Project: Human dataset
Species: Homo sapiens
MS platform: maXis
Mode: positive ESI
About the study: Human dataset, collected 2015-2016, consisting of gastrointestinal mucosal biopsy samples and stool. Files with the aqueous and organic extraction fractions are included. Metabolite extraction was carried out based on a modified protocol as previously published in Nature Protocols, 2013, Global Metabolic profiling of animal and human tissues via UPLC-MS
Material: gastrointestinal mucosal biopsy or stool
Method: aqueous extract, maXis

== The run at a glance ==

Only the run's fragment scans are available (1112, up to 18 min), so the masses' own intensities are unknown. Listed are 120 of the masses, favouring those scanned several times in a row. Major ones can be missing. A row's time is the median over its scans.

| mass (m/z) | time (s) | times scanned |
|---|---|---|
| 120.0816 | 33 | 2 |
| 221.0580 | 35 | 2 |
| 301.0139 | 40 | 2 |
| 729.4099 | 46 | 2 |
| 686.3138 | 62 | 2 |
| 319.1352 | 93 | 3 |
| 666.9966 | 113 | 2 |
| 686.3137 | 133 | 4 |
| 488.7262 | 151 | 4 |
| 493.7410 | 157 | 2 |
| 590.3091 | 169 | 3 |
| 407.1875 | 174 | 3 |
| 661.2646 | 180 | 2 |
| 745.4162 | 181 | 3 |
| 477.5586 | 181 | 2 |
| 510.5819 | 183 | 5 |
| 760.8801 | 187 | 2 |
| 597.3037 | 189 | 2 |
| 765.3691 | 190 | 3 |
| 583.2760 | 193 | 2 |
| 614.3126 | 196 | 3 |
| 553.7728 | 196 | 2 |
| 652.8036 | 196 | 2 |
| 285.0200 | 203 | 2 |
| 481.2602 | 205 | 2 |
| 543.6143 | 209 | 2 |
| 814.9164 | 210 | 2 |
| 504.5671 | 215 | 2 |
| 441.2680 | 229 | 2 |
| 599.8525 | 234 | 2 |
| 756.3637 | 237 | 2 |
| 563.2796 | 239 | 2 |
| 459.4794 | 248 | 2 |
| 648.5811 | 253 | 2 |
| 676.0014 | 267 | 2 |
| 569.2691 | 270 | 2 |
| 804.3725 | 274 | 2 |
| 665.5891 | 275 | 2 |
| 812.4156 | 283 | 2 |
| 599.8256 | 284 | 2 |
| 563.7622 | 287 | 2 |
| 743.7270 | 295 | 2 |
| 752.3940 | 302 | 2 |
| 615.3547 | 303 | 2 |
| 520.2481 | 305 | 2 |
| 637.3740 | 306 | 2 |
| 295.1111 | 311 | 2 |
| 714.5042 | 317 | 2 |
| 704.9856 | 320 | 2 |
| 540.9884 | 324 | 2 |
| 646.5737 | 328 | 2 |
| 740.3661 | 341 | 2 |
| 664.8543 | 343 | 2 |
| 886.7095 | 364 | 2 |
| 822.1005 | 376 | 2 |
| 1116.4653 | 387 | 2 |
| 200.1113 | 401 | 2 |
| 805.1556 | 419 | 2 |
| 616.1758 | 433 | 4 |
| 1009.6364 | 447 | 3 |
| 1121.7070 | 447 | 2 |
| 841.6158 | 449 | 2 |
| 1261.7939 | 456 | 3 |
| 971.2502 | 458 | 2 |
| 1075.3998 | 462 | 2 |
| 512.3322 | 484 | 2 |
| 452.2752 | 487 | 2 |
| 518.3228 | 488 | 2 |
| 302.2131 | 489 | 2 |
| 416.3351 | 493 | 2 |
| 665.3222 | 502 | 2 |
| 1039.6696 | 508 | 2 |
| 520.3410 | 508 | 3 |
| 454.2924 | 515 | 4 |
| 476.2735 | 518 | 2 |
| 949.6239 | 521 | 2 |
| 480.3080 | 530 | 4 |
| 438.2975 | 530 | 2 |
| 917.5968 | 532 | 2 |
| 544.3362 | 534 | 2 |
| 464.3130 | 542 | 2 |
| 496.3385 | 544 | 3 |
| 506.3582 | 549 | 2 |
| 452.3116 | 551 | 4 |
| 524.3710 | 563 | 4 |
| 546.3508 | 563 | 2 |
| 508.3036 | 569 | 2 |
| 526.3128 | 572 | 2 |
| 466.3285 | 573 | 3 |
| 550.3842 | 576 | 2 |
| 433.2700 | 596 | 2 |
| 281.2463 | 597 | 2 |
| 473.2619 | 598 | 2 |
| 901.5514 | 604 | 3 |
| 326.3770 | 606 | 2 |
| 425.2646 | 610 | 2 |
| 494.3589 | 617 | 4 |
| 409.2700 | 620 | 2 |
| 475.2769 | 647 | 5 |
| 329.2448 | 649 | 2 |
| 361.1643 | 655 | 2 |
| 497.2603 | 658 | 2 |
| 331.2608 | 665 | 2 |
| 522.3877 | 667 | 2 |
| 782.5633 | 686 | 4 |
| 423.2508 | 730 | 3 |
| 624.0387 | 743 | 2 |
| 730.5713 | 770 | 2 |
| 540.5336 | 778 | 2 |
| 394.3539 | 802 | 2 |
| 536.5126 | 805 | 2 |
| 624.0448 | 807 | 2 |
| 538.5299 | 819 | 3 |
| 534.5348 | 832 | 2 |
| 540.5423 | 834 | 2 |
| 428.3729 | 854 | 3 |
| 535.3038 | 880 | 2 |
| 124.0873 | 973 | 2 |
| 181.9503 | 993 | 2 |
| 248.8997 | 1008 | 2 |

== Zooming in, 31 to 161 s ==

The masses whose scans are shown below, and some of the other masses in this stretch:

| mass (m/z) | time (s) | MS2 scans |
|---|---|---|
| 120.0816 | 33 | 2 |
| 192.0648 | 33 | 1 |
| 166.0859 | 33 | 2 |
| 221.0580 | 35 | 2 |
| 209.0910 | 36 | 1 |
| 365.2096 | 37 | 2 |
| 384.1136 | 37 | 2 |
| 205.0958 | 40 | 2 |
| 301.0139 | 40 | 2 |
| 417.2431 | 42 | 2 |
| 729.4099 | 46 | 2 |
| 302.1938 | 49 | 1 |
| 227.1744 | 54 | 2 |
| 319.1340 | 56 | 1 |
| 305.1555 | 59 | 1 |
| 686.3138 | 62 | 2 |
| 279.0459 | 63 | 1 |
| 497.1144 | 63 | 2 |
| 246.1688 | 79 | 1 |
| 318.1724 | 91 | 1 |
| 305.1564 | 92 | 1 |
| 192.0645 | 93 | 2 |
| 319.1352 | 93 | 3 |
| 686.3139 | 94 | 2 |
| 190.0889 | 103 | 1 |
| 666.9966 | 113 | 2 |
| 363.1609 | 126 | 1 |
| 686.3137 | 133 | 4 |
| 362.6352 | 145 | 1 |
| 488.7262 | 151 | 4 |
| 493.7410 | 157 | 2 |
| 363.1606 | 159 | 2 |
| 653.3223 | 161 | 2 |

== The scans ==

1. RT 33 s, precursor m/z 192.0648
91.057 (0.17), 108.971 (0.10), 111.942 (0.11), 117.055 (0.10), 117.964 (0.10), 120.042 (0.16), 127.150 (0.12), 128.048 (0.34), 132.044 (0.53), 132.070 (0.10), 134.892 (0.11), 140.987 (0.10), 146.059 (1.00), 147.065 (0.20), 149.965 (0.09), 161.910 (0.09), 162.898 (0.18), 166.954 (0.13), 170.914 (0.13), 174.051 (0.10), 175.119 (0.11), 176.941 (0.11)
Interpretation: Ion formula C10H10NO3+; adduct and structure open.
Peak assignments: 128.048: C9H6N+ loss of CH2O2 + H2O; 132.044: C8H6NO+ loss of C2H4O2; 146.059: C9H8NO+ loss of CH2O2

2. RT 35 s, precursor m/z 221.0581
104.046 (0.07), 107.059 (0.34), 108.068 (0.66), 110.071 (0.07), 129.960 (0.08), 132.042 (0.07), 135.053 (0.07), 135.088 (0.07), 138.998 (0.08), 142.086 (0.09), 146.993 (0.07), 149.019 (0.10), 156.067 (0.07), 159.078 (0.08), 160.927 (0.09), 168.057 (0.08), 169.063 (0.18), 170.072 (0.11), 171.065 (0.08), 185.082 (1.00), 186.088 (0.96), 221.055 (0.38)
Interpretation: Likely formula C10H9ClN4 ([M+H]+, ion C10H10ClN4+).
Chance of each structure for C10H9ClN4 [M+H]+: 22% 4-N-(6-chloropyridazin-3-yl)benzene-1,4-diamine, Nc1ccc(Nc2ccc(Cl)nn2)cc1; 78% none of these
Peak assignments: 107.059: C6H7N2+; 170.072: C10H8N3+ loss of H2ClN; 171.065: C9H7N4+ loss of CH3Cl; 185.082: C10H9N4+ loss of HCl; 221.055: precursor

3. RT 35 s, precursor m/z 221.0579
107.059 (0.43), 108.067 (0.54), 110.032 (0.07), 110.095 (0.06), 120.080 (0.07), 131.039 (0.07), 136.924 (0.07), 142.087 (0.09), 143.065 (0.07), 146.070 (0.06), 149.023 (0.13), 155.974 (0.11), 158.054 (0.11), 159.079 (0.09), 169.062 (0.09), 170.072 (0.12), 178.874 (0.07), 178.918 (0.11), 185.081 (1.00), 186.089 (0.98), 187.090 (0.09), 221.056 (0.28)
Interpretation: Likely formula C10H9ClN4 ([M+H]+, ion C10H10ClN4+).
Chance of each structure for C10H9ClN4 [M+H]+: 22% 4-N-(6-chloropyridazin-3-yl)benzene-1,4-diamine, Nc1ccc(Nc2ccc(Cl)nn2)cc1; 78% none of these
Peak assignments: 107.059: C6H7N2+; 146.070: C8H8N3+ loss of C2H2ClN; 185.081: C10H9N4+ loss of HCl; 221.056: precursor

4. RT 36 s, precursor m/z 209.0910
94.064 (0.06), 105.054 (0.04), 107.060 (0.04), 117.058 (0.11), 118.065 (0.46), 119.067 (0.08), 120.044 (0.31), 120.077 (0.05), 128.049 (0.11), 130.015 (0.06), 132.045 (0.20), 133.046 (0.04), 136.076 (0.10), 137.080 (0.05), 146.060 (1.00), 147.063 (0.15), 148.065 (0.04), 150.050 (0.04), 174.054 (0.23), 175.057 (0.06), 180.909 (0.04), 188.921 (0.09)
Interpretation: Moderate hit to Kynurenine, Nc1ccccc1C(=O)CC(N)C(=O)O; C10H12N2O3 as [M+H]+. The formula is firmer than the structure.
Peak assignments: 94.064: C6H8N+; 118.065: C8H8N+ loss of C2H5NO3; 120.044: C7H6NO+ loss of C3H7NO2; 128.049: C9H6N+; 132.045: C8H6NO+ loss of C2H7NO2; 136.076: C8H10NO+ loss of C2H3NO2; 146.060: C9H8NO+ loss of CH5NO2; 174.054: C10H8NO2+ loss of H2O + NH3

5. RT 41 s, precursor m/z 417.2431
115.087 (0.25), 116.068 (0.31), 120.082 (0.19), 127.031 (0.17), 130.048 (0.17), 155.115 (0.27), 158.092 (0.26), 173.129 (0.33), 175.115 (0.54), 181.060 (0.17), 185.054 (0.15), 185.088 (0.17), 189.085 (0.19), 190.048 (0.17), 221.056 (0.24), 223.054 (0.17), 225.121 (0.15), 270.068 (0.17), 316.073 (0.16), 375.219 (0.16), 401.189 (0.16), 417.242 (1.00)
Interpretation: Likely formula C17H32N6O6 ([M+H]+, ion C17H33N6O6+). Class: Polypeptides. This scan alone may not settle the call.
Peak assignments: 115.087: C5H11N2O+; 158.092: C6H12N3O2+; 173.129: C8H17N2O2+; 181.060: C8H9N2O3+; 185.054: C7H9N2O4+; 225.121: C11H17N2O3+; 417.242: precursor

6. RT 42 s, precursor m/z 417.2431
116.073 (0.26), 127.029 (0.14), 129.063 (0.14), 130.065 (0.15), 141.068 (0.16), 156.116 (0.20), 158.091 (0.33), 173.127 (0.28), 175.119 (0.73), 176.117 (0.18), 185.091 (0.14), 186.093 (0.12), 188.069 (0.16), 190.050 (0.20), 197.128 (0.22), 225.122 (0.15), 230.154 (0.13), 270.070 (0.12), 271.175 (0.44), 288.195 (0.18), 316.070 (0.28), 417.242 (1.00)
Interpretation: Likely formula C17H32N6O6 ([M+H]+, ion C17H33N6O6+). Class: Polypeptides. This scan alone may not settle the call.
Peak assignments: 130.065: C9H8N+; 158.091: C6H12N3O2+; 173.127: C8H17N2O2+; 175.119: C6H15N4O2+; 176.117: C10H14N3+; 185.091: C8H13N2O3+; 188.069: C11H10NO2+; 190.050: C10H8NO3+; 197.128: C10H17N2O2+; 225.122: C11H17N2O3+; 271.175: C12H23N4O3+; 417.242: precursor

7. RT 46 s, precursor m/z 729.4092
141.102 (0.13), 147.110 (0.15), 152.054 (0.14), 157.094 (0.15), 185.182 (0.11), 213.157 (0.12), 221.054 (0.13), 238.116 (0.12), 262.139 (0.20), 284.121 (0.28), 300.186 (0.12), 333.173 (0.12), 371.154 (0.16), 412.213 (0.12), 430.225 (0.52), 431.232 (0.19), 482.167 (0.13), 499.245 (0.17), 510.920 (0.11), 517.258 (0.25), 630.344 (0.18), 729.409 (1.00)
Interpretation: Best ion formula, uncertain: C32H57N8O11+. This scan alone may not settle the call.
Chance of each structure for C32H56N8O11 [M+H]+: 26% CC(C)CC(NC(=O)C(N)C(C)C)C(=O)NC(CO)C(=O)N1CCCC1C(=O)NC(C)C(=O)NC(CC(=O)O)C(=O)NC(CCCCN)C(=O)O; 74% none of these
Peak assignments: 141.102: C7H13N2O+; 152.054: C4H10NO5+; 300.186: C9H26N5O6+; 482.167: C22H28NO11+; 499.245: C16H35N8O10+; 630.344: C27H48N7O10+ loss of C5H9NO; 729.409: precursor

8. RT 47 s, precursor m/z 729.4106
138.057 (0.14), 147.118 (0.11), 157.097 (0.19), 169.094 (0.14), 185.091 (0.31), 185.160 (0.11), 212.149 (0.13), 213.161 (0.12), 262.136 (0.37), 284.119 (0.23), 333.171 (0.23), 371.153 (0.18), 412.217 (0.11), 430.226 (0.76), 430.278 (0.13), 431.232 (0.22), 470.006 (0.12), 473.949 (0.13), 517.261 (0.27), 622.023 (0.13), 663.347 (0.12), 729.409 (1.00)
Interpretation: Likely formula C32H56N8O11 ([M+H]+, ion C32H57N8O11+). This scan alone may not settle the call.
Peak assignments: 157.097: C7H13N2O2+; 185.091: C8H13N2O3+; 212.149: C9H18N5O+; 213.161: C11H21N2O2+; 663.347: C30H47N8O9+; 729.409: precursor

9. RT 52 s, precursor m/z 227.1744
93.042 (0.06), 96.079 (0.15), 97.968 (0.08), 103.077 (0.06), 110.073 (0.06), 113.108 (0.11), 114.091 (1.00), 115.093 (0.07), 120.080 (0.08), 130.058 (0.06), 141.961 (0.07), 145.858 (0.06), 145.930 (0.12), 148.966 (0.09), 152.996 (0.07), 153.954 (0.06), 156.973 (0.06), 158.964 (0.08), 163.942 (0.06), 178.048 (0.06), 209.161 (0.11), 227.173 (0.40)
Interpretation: Best ion formula, uncertain: C12H23N2O2+.
Peak assignments: 96.079: C6H10N+; 113.108: C6H13N2+; 114.091: C6H12NO+; 227.173: precursor

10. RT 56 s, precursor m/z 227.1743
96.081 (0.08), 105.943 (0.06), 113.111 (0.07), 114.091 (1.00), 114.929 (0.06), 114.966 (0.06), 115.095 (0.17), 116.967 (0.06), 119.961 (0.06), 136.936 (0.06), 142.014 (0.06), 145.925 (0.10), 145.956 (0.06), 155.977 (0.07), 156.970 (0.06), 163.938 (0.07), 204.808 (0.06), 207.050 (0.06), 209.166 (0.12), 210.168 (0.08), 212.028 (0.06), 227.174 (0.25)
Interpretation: Best ion formula, uncertain: C12H23N2O2+.
Peak assignments: 96.081: C6H10N+; 114.091: C6H12NO+; 227.174: precursor

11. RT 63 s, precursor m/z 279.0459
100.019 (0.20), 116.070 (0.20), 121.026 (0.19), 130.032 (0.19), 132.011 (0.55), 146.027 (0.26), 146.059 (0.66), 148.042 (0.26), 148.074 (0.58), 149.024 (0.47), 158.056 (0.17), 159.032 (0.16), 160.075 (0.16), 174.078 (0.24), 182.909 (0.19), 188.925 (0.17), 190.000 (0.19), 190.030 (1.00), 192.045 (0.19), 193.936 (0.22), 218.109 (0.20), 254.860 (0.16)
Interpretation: Small ions: 116.070 C5H10NO2+.

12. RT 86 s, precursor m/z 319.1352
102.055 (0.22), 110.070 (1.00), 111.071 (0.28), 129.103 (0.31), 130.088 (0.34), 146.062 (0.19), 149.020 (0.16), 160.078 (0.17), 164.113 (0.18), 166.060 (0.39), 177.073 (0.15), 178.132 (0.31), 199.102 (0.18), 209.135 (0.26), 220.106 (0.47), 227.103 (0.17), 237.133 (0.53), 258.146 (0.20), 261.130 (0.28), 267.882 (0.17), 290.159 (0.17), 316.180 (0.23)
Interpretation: Small ions: 102.055 C4H8NO2+.

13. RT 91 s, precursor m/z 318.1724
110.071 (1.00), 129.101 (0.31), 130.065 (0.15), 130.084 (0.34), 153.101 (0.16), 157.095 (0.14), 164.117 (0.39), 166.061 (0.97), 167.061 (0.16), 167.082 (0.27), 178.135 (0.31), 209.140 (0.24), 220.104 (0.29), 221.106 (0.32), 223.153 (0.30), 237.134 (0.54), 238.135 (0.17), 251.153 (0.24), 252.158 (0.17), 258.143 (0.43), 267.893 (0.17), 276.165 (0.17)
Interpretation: Best ion formula, uncertain: C18H25ClN3+. Another ion of the same compound would help confirm this. Much of the strong signal is not assigned to this ion.

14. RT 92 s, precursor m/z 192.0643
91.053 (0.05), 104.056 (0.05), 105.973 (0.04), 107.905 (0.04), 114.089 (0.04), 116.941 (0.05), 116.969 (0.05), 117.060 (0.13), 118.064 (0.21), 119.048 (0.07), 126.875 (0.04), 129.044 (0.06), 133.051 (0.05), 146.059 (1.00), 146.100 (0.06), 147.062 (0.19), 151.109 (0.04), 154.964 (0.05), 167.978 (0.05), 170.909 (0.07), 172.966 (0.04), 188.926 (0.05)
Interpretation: Likely formula C10H9NO3 ([M+H]+, ion C10H10NO3+).
Peak assignments: 91.053: C7H7+; 118.064: C8H8N+ loss of C2H2O3; 119.048: C8H7O+ loss of C2H3NO2; 146.059: C9H8NO+ loss of CH2O2

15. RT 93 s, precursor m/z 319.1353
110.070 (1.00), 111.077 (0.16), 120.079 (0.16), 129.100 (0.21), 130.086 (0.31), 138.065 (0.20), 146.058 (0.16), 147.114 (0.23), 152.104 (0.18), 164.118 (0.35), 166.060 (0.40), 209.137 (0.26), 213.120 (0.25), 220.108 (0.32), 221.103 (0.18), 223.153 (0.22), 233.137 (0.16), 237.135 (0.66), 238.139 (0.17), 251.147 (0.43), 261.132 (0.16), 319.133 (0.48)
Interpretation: Precursor loses C3H2O3 to 233.137.

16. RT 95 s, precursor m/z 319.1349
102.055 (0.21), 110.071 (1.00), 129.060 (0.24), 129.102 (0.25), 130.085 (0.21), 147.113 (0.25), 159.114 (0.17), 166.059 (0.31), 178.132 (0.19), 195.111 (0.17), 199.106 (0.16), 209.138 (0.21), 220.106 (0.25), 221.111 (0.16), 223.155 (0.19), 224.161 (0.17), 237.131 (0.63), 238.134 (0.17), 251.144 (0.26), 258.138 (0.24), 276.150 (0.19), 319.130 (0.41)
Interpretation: Small ions: 102.055 C4H8NO2+.

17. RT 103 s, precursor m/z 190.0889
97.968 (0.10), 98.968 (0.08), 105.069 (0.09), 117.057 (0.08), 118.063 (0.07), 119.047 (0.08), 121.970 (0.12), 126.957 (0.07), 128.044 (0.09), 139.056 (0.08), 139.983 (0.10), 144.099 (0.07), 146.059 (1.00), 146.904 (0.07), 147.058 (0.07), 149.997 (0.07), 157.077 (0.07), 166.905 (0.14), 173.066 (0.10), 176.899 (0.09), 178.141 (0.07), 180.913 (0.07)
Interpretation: Best ion formula, uncertain: C8H16NO2S+. The call may need more than this one scan. Much of the strong signal is not assigned to this ion.

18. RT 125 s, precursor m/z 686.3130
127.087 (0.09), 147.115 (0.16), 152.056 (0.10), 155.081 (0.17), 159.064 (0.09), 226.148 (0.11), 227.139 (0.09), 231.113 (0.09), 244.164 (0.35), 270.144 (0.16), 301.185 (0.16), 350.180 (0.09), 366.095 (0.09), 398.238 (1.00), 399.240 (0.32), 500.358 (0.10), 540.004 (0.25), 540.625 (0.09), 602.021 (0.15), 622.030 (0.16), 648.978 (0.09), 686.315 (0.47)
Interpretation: Likely formula C29H47N7O10S ([M+H]+, ion C29H48N7O10S+). This scan alone may not settle the call.
Chance of each structure for C29H47N7O10S [M+H]+: 17% CSCCC(NC(C)=O)C(=O)NC(CC(=O)O)C(=O)N1CCCC1C(=O)NCC(=O)N1CCCC1C(=O)NC(CCCCN)C(=O)O (in silico); 83% none of these
Peak assignments: 127.087: C6H11N2O+; 155.081: C7H11N2O2+; 159.064: C7H11O4+; 227.139: C11H19N2O3+; 244.164: C11H22N3O3+; 301.185: C13H25N4O4+; 500.358: C28H46N5O3+; 686.315: precursor

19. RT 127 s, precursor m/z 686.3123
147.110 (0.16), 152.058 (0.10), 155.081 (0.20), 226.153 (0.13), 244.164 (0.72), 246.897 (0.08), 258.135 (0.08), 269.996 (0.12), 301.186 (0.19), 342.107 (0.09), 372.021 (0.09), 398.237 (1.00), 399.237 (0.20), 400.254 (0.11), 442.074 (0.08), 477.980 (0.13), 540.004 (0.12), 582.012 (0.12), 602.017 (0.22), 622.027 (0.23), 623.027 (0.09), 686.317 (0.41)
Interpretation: Likely formula C29H47N7O10S ([M+H]+, ion C29H48N7O10S+). This scan alone may not settle the call.
Chance of each structure for C29H47N7O10S [M+H]+: 17% CSCCC(NC(C)=O)C(=O)NC(CC(=O)O)C(=O)N1CCCC1C(=O)NCC(=O)N1CCCC1C(=O)NC(CCCCN)C(=O)O (in silico); 83% none of these
Peak assignments: 155.081: C7H11N2O2+; 226.153: C11H20N3O2+; 244.164: C11H22N3O3+; 301.186: C13H25N4O4+; 442.074: C14H16N7O8S+; 686.317: precursor

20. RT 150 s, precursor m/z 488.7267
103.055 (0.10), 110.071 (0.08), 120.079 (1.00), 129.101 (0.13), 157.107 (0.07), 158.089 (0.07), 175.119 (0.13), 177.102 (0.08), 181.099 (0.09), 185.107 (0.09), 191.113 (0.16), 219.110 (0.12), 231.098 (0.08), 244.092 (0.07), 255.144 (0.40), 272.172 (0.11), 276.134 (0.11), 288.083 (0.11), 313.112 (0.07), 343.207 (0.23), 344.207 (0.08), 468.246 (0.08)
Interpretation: Small ions: 103.055 C8H7+.

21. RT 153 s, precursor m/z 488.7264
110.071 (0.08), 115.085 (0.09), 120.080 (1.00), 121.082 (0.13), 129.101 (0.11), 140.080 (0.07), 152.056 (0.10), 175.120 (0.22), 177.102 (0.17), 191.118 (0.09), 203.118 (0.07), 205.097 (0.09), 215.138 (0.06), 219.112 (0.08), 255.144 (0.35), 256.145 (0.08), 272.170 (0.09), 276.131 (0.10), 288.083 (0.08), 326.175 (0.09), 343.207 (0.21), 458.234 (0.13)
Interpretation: Small ions: 115.085 C5H11N2O+.

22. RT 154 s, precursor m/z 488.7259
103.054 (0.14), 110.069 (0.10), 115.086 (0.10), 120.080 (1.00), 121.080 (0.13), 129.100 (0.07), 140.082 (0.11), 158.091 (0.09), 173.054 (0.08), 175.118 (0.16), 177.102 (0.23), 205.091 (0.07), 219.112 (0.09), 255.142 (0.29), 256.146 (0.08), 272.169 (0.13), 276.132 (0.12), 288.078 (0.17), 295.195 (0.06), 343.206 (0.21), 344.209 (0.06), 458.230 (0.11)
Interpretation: Small ions: 173.054 C6H9N2O4+, 115.086 C5H11N2O+, 103.054 C8H7+.

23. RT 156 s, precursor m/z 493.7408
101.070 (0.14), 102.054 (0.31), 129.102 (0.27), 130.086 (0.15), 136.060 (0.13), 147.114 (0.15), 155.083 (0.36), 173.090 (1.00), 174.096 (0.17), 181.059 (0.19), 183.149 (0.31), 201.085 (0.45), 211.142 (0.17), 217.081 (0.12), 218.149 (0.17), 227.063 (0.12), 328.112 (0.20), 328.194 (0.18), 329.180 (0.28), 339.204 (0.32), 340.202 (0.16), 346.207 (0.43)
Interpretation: Small ions: 102.054 C4H8NO2+, 101.070 C4H9N2O+.

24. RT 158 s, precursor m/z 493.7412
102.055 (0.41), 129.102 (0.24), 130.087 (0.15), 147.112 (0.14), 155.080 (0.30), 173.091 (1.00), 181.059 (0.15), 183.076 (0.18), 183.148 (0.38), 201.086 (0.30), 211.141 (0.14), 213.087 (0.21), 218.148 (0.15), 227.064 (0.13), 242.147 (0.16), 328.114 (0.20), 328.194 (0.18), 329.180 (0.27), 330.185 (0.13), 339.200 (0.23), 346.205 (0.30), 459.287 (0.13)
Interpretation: Small ions: 130.087 C6H12NO2+, 102.055 C4H8NO2+.

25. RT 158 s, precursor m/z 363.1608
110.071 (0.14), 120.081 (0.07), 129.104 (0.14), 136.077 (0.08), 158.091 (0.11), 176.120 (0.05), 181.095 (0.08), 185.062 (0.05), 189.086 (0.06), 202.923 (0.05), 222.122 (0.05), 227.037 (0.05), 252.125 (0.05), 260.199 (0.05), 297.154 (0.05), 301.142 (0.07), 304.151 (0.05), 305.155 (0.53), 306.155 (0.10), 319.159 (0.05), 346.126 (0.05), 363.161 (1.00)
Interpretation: Not annotated.

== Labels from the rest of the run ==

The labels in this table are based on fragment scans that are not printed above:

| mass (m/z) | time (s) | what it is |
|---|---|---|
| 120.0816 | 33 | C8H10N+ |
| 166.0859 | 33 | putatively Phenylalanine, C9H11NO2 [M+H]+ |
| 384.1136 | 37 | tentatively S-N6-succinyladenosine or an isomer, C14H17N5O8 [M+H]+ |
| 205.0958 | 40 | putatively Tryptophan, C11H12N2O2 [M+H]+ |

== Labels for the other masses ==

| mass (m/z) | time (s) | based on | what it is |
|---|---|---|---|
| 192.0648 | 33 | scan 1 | C10H10NO3+ |
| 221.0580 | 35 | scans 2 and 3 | probably C10H9ClN4 [M+H]+ |
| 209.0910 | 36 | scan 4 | tentatively Kynurenine or an isomer, C10H12N2O3 [M+H]+ |
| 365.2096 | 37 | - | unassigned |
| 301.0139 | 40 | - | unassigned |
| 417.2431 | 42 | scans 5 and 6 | probably C17H32N6O6 [M+H]+ |
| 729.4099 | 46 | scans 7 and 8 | probably C32H56N8O11 [M+H]+ |
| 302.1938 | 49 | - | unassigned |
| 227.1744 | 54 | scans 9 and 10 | tentatively C12H23N2O2+ |
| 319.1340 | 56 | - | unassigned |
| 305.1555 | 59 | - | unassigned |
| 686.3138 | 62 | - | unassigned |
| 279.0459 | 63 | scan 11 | unassigned |
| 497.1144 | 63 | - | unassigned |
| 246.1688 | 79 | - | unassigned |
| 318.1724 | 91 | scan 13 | tentatively C18H25ClN3+ (the spectrum may be mixed) |
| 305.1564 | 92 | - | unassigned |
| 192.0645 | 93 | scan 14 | probably C10H9NO3 [M+H]+ |
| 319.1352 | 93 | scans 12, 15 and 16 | unassigned |
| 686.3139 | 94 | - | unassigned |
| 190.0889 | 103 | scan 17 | tentatively C8H16NO2S+ (the spectrum may be mixed) |
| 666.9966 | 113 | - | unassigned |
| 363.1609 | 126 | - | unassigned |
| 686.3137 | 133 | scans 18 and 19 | probably C29H47N7O10S [M+H]+ |
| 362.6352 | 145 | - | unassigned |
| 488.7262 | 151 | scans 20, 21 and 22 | unassigned |
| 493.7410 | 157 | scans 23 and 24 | unassigned |
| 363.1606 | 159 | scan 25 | unassigned |
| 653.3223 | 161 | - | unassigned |